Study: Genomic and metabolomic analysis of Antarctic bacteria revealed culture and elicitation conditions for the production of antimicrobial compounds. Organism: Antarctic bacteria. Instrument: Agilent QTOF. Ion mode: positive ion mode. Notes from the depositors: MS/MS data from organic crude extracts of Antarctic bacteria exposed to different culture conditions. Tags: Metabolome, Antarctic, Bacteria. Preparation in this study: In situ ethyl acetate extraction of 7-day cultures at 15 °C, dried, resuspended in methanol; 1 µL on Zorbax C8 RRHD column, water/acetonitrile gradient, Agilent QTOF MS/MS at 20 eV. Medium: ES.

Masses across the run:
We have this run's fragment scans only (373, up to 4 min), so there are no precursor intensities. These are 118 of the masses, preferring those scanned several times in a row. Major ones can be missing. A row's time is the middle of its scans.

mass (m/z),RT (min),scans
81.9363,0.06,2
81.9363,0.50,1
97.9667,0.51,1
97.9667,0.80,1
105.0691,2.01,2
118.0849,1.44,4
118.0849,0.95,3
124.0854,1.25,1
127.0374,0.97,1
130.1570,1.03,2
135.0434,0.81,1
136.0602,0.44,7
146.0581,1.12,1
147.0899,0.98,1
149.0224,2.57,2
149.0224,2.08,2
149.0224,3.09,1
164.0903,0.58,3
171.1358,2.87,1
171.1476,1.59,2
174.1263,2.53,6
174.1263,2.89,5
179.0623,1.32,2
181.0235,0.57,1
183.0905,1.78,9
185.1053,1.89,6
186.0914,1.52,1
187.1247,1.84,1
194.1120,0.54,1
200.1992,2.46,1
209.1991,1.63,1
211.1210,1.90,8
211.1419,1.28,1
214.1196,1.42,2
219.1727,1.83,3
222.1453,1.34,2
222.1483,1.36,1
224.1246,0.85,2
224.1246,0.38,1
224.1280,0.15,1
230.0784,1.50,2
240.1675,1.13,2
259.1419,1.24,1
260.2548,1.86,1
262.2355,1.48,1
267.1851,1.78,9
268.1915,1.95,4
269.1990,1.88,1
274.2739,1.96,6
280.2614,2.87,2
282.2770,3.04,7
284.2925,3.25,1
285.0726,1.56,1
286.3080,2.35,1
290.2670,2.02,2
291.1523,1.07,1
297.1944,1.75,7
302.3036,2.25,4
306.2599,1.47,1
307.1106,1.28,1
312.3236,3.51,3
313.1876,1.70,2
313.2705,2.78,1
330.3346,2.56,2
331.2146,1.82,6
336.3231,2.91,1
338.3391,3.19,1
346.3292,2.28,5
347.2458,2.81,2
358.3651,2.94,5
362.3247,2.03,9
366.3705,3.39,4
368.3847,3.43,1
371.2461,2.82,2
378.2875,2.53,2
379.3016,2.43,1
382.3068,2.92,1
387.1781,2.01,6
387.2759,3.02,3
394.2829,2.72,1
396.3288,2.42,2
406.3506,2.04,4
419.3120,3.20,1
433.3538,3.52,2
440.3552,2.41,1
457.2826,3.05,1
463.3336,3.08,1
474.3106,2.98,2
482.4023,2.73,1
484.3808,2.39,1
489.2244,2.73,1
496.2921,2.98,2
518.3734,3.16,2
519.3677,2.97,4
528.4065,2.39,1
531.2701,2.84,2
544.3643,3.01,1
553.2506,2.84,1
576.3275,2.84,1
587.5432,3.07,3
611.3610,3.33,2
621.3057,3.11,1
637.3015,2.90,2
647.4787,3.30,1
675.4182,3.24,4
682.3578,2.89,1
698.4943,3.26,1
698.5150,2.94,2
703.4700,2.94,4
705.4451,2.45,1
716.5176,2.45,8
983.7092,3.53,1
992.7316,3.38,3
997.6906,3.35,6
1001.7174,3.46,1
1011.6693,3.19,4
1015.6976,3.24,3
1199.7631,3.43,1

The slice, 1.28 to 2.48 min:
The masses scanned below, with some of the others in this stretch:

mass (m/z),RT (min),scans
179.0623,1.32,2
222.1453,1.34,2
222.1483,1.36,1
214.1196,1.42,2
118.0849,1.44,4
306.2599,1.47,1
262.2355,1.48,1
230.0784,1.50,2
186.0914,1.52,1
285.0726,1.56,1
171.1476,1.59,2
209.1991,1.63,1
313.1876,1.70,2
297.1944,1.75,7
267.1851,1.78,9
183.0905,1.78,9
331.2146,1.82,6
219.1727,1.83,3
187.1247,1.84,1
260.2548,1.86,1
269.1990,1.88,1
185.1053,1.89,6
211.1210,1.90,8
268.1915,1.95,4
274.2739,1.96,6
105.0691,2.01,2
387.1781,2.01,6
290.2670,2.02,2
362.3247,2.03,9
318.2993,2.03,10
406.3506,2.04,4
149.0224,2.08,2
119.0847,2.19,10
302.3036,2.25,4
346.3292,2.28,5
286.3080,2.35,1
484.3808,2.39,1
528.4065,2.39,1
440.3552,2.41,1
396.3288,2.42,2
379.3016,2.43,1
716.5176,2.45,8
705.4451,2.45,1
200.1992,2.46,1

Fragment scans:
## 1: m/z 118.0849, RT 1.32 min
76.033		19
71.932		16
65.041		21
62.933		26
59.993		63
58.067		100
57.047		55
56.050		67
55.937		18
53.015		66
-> Tentative composition C5H12NO2+. A better scan would help confirm this. Some main peaks are unassigned, so the spectrum may be mixed.

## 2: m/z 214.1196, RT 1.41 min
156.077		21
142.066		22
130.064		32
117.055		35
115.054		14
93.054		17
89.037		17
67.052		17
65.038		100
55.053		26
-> Small ions: 93.054 C3H9O3+, 55.053 C4H7+. No confident formula. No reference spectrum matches.

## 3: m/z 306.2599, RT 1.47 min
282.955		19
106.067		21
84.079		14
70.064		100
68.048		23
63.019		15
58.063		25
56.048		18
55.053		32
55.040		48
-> Ion C16H36NO4+, likely [M+H]+ of C16H35NO4; structure open. A better scan would help confirm this. Estimated probability 0.73.
Assigned peaks: m/z 55.053 C4H7+ | m/z 56.048 C3H6N+ | m/z 68.048 C4H6N+ | m/z 70.064 C4H8N+ | m/z 84.079 C5H10N+
Chance of each structure for C16H35NO4 [M+H]+: 2-[2-[2-(2-hydroxyethoxy)ethyl-octylamino]ethoxy]ethanol, CCCCCCCCN(CCOCCO)CCOCCO (0.15) | none of these (0.85)

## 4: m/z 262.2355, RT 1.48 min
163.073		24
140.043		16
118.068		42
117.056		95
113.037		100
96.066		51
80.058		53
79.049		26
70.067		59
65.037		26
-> The ion is C14H32NO3+. A better scan would help confirm this. Some main peaks are unassigned, so the spectrum may be mixed.

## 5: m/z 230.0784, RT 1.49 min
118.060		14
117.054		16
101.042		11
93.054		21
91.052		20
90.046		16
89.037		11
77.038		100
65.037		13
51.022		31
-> Tentative composition C13H12NO3+. Estimated probability 0.51.
Assigned peaks: m/z 51.022 C4H3+ loss of C9H9NO3 | m/z 65.037 C5H5+ loss of C8H7NO3 | m/z 77.038 C6H5+ loss of C7H7NO3 | m/z 89.037 C7H5+ loss of C6H7NO3

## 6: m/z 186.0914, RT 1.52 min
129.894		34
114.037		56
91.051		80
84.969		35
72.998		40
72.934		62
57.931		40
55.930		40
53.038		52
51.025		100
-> The ion is C12H12NO+. A better scan would help confirm this. Some main peaks are unassigned, so the spectrum may be mixed.

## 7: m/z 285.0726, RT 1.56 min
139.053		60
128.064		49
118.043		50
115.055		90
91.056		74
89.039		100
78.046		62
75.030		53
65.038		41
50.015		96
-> Ion C16H13O5+, likely [M+H]+ of C16H12O5; structure open.

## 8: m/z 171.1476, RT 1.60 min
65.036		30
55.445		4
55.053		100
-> Ion C9H19N2O+, likely [M+H]+ of C9H18N2O; structure open. A better scan would help confirm this. Estimated probability 0.87.
Assigned peaks: m/z 55.053 C4H7+ loss of C5H12N2O
Chance of each structure for C9H18N2O [M+H]+: O=NN1CCCCCCCCC1 (in silico) (0.06) | 1-Cyclohexyl-3-ethylurea, CCNC(=O)NC1CCCCC1 (0.04) | 3-Cyclohexyl-1,1-dimethylurea, CN(C)C(=O)NC1CCCCC1 (0.04) | none of these (0.86)

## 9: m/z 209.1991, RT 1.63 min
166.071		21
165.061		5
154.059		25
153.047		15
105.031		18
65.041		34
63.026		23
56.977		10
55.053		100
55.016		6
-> The ion is C13H25N2+. A better scan would help confirm this. Some main peaks are unassigned, so the spectrum may be mixed.

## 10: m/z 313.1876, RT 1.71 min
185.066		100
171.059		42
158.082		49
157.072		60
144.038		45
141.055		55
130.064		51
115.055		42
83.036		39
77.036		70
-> Tentative composition C19H25N2O2+. A better scan would help confirm this. Some main peaks are unassigned, so the spectrum may be mixed.

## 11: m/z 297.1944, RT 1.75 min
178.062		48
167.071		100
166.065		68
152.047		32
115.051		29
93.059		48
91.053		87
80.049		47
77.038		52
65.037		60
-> The ion is C19H25N2O+. A better scan would help confirm this. Some main peaks are unassigned, so the spectrum may be mixed.

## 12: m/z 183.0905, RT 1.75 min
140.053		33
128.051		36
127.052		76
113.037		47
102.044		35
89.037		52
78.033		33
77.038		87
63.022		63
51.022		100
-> Ion C12H11N2+, likely [M+H]+ of C12H10N2; structure open. A better scan would help confirm this. Estimated probability 0.92.
Assigned peaks: m/z 51.022 C4H3+ loss of C8H8N2 | m/z 63.022 C5H3+ loss of C7H8N2 | m/z 77.038 C6H5+ loss of C6H6N2 | m/z 78.033 C5H4N+ loss of C7H7N
Chance of each structure for C12H10N2 [M+H]+: 5,10-dihydrophenazine, c1ccc2c(c1)Nc1ccccc1N2 (0.20) | none of these (0.80)

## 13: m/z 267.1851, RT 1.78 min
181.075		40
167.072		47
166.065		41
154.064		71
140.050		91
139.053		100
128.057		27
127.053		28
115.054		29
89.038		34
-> Reads as calcium adduct ion (CaC14H29NO+). Estimated probability 0.55.

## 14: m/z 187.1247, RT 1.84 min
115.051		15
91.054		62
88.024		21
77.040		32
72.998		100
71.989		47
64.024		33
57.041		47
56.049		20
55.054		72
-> Ion C9H19N2S+, likely [M+H]+ of C9H18N2S; structure open. A better scan would help confirm this. Estimated probability 0.85.
Assigned peaks: m/z 55.054 C4H7+ loss of C5H12N2S | m/z 56.049 C3H6N+ loss of C6H13NS | m/z 71.989 C2H2NS+ loss of C7H17N | m/z 77.040 C6H5+ | m/z 91.054 C7H7+

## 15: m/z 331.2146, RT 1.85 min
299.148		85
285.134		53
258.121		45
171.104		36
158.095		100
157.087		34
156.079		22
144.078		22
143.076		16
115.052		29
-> Tentative composition C23H27N2+. A better scan would help confirm this. Some main peaks are unassigned, so the spectrum may be mixed.

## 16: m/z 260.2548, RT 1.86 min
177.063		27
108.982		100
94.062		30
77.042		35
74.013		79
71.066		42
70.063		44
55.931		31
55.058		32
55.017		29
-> Tentative composition C15H34NO2+. A better scan would help confirm this. Some main peaks are unassigned, so the spectrum may be mixed.

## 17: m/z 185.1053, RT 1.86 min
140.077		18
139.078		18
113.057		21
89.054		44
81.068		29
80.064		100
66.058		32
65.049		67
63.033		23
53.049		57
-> The ion is C12H13N2+. A better scan would help confirm this. Some main peaks are unassigned, so the spectrum may be mixed.

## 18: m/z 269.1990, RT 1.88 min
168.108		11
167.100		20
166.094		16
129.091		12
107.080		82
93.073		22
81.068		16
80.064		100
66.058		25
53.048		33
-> The ion is C18H25N2+. A better scan would help confirm this. Some main peaks are unassigned, so the spectrum may be mixed.

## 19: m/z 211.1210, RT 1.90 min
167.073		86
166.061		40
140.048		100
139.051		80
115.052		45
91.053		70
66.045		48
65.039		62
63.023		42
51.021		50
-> Ion C14H15N2+, likely [M+H]+ of C14H14N2; structure open. Estimated probability 0.86.
Assigned peaks: m/z 51.021 C4H3+ loss of C10H12N2 | m/z 63.023 C5H3+ loss of C9H12N2 | m/z 65.039 C5H5+ loss of C9H10N2 | m/z 91.053 C7H7+ loss of C7H8N2 | m/z 140.048 C10H6N+ loss of C4H9N
Chance of each structure for C14H14N2 [M+H]+: N,N-diphenylaziridin-1-amine, c1ccc(N(c2ccccc2)N2CC2)cc1 (0.07) | 2-ethenyl-1,1-diphenylhydrazine, C=CNN(c1ccccc1)c1ccccc1 (0.05) | none of these (0.88)

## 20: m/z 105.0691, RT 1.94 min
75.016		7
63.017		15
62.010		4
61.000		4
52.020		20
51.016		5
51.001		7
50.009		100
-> The ion is C8H9+. Some main peaks are unassigned, so the spectrum may be mixed.

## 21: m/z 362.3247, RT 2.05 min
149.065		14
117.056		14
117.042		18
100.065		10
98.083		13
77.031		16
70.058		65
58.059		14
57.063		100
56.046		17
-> Tentative composition C20H44NO4+. A better scan would help confirm this. Some main peaks are unassigned, so the spectrum may be mixed.

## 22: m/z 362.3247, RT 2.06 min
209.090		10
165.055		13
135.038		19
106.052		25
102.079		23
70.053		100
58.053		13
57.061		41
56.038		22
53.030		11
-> Tentative composition C20H44NO4+. A better scan would help confirm this. Some main peaks are unassigned, so the spectrum may be mixed.

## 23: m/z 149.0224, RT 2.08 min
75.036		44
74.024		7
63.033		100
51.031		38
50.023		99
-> Tentative composition C8H5O3+. A better scan would help confirm this. Some main peaks are unassigned, so the spectrum may be mixed.

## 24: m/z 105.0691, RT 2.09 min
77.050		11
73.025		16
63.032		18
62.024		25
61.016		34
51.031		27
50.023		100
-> Tentative composition C8H9+. Some main peaks are unassigned, so the spectrum may be mixed.

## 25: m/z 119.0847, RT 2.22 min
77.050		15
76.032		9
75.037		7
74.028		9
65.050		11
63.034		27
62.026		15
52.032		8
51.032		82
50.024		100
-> The ion is C9H11+. A better scan would help confirm this. Some main peaks are unassigned, so the spectrum may be mixed.

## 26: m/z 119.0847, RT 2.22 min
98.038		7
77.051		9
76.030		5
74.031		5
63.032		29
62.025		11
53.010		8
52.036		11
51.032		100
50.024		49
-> The ion is C9H11+. A better scan would help confirm this. Some main peaks are unassigned, so the spectrum may be mixed.

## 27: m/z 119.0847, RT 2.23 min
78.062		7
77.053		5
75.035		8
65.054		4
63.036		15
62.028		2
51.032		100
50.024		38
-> The ion is C9H11+. A better scan would help confirm this. Some main peaks are unassigned, so the spectrum may be mixed.

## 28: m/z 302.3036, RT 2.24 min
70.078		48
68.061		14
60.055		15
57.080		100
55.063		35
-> Tentative composition C18H40NO2+. A better scan would help confirm this. Some main peaks are unassigned, so the spectrum may be mixed.

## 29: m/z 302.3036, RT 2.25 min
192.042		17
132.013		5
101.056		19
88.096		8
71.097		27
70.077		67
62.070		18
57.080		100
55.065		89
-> Tentative composition C18H40NO2+. A better scan would help confirm this. Some main peaks are unassigned, so the spectrum may be mixed.

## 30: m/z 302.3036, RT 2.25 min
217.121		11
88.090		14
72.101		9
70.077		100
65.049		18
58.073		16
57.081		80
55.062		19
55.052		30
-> Tentative composition C18H40NO2+. A better scan would help confirm this. Some main peaks are unassigned, so the spectrum may be mixed.

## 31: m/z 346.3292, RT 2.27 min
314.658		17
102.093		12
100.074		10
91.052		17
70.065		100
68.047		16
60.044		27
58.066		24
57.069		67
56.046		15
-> Ion C20H44NO3+, likely [M+H]+ of C20H43NO3; structure open. Estimated probability 0.84.
Assigned peaks: m/z 57.069 C4H9+ | m/z 58.066 C3H8N+ | m/z 60.044 C2H6NO+ | m/z 70.065 C4H8N+
Chance of each structure for C20H43NO3 [M+H]+: 2-[2-(2-hydroxyethoxy)ethyl-tetradecylamino]ethanol, CCCCCCCCCCCCCCN(CCO)CCOCCO (0.44) | 2-[2-hydroxyethyl(2-tetradecoxyethyl)amino]ethanol, CCCCCCCCCCCCCCOCCN(CCO)CCO (0.25) | none of these (0.31)

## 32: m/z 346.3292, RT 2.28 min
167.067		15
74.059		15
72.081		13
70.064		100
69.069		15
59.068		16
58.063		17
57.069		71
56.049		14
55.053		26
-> Ion C20H44NO3+, likely [M+H]+ of C20H43NO3; structure open. Estimated probability 0.75.
Assigned peaks: m/z 55.053 C4H7+ | m/z 56.049 C3H6N+ | m/z 57.069 C4H9+ | m/z 69.069 C5H9+ | m/z 70.064 C4H8N+ | m/z 72.081 C4H10N+ | m/z 74.059 C3H8NO+
Chance of each structure for C20H43NO3 [M+H]+: 2-[2-(2-hydroxyethoxy)ethyl-tetradecylamino]ethanol, CCCCCCCCCCCCCCN(CCO)CCOCCO (0.43) | 2-[2-hydroxyethyl(2-tetradecoxyethyl)amino]ethanol, CCCCCCCCCCCCCCOCCN(CCO)CCO (0.13) | none of these (0.44)

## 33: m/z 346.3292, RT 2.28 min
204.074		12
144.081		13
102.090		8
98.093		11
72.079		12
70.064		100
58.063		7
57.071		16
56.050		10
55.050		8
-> The ion is C20H44NO3+. A better scan would help confirm this. Estimated probability 0.90.
Assigned peaks: m/z 57.071 C4H9+

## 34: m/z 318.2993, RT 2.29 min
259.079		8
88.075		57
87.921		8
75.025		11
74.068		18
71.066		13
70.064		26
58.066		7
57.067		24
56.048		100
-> Ion C18H40NO3+, likely [M+H]+ of C18H39NO3; structure open. Estimated probability 0.85.
Assigned peaks: m/z 56.048 C3H6N+ | m/z 58.066 C3H8N+ | m/z 70.064 C4H8N+ | m/z 88.075 C4H10NO+

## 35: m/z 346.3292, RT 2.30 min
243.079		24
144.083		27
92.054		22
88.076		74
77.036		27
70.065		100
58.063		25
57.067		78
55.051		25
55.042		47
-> The ion is C20H44NO3+. A better scan would help confirm this. Some main peaks are unassigned, so the spectrum may be mixed.

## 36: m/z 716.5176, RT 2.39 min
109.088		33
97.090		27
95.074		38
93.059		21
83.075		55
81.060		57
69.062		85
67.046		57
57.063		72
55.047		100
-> Tentative composition C39H75NO8P+. A better scan would help confirm this. Some main peaks are unassigned, so the spectrum may be mixed.

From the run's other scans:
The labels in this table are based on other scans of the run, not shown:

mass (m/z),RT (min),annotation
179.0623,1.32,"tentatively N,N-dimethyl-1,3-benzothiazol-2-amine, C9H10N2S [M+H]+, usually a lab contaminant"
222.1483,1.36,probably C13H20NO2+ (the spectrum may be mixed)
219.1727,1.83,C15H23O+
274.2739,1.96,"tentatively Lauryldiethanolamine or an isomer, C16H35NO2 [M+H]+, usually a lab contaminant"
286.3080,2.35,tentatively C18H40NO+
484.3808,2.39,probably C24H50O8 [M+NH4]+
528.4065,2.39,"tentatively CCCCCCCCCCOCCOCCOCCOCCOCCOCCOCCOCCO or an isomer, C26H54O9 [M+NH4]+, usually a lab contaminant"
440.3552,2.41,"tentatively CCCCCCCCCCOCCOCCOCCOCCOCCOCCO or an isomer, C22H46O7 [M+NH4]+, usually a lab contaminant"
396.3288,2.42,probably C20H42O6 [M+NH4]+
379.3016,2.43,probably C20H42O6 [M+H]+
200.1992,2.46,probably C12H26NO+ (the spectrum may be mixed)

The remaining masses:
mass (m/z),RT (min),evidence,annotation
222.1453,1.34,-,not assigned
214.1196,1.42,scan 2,not assigned
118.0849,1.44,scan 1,tentatively C5H12NO2+ (the spectrum may be mixed)
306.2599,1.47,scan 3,probably C16H35NO4 [M+H]+
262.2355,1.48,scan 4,probably C14H32NO3+ (the spectrum may be mixed)
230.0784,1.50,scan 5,tentatively C13H12NO3+
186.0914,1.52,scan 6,probably C12H12NO+ (the spectrum may be mixed)
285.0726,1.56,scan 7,probably C16H12O5 [M+H]+
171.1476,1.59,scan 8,probably C9H18N2O [M+H]+
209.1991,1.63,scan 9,probably C13H25N2+ (the spectrum may be mixed)
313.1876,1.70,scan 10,tentatively C19H25N2O2+ (the spectrum may be mixed)
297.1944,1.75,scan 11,probably C19H25N2O+ (the spectrum may be mixed)
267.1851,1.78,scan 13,probably a calcium adduct ion
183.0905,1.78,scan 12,probably C12H10N2 [M+H]+
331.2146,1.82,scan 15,tentatively C23H27N2+ (the spectrum may be mixed)
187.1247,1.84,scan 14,probably C9H18N2S [M+H]+
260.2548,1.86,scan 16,tentatively C15H34NO2+ (the spectrum may be mixed)
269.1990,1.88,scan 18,probably C18H25N2+ (the spectrum may be mixed)
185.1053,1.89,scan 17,probably C12H13N2+ (the spectrum may be mixed)
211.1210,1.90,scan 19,probably C14H14N2 [M+H]+
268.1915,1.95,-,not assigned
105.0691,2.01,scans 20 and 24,probably C8H9+ (the spectrum may be mixed)
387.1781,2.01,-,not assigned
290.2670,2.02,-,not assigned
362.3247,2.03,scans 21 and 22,tentatively C20H44NO4+ (the spectrum may be mixed)
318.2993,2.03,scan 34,probably C18H39NO3 [M+H]+
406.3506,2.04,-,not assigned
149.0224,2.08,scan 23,tentatively C8H5O3+ (the spectrum may be mixed)
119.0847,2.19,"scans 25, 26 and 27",probably C9H11+ (the spectrum may be mixed)
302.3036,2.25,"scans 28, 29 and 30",tentatively C18H40NO2+ (the spectrum may be mixed)
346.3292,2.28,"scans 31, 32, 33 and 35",probably C20H43NO3 [M+H]+
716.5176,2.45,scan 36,tentatively C39H75NO8P+ (the spectrum may be mixed)
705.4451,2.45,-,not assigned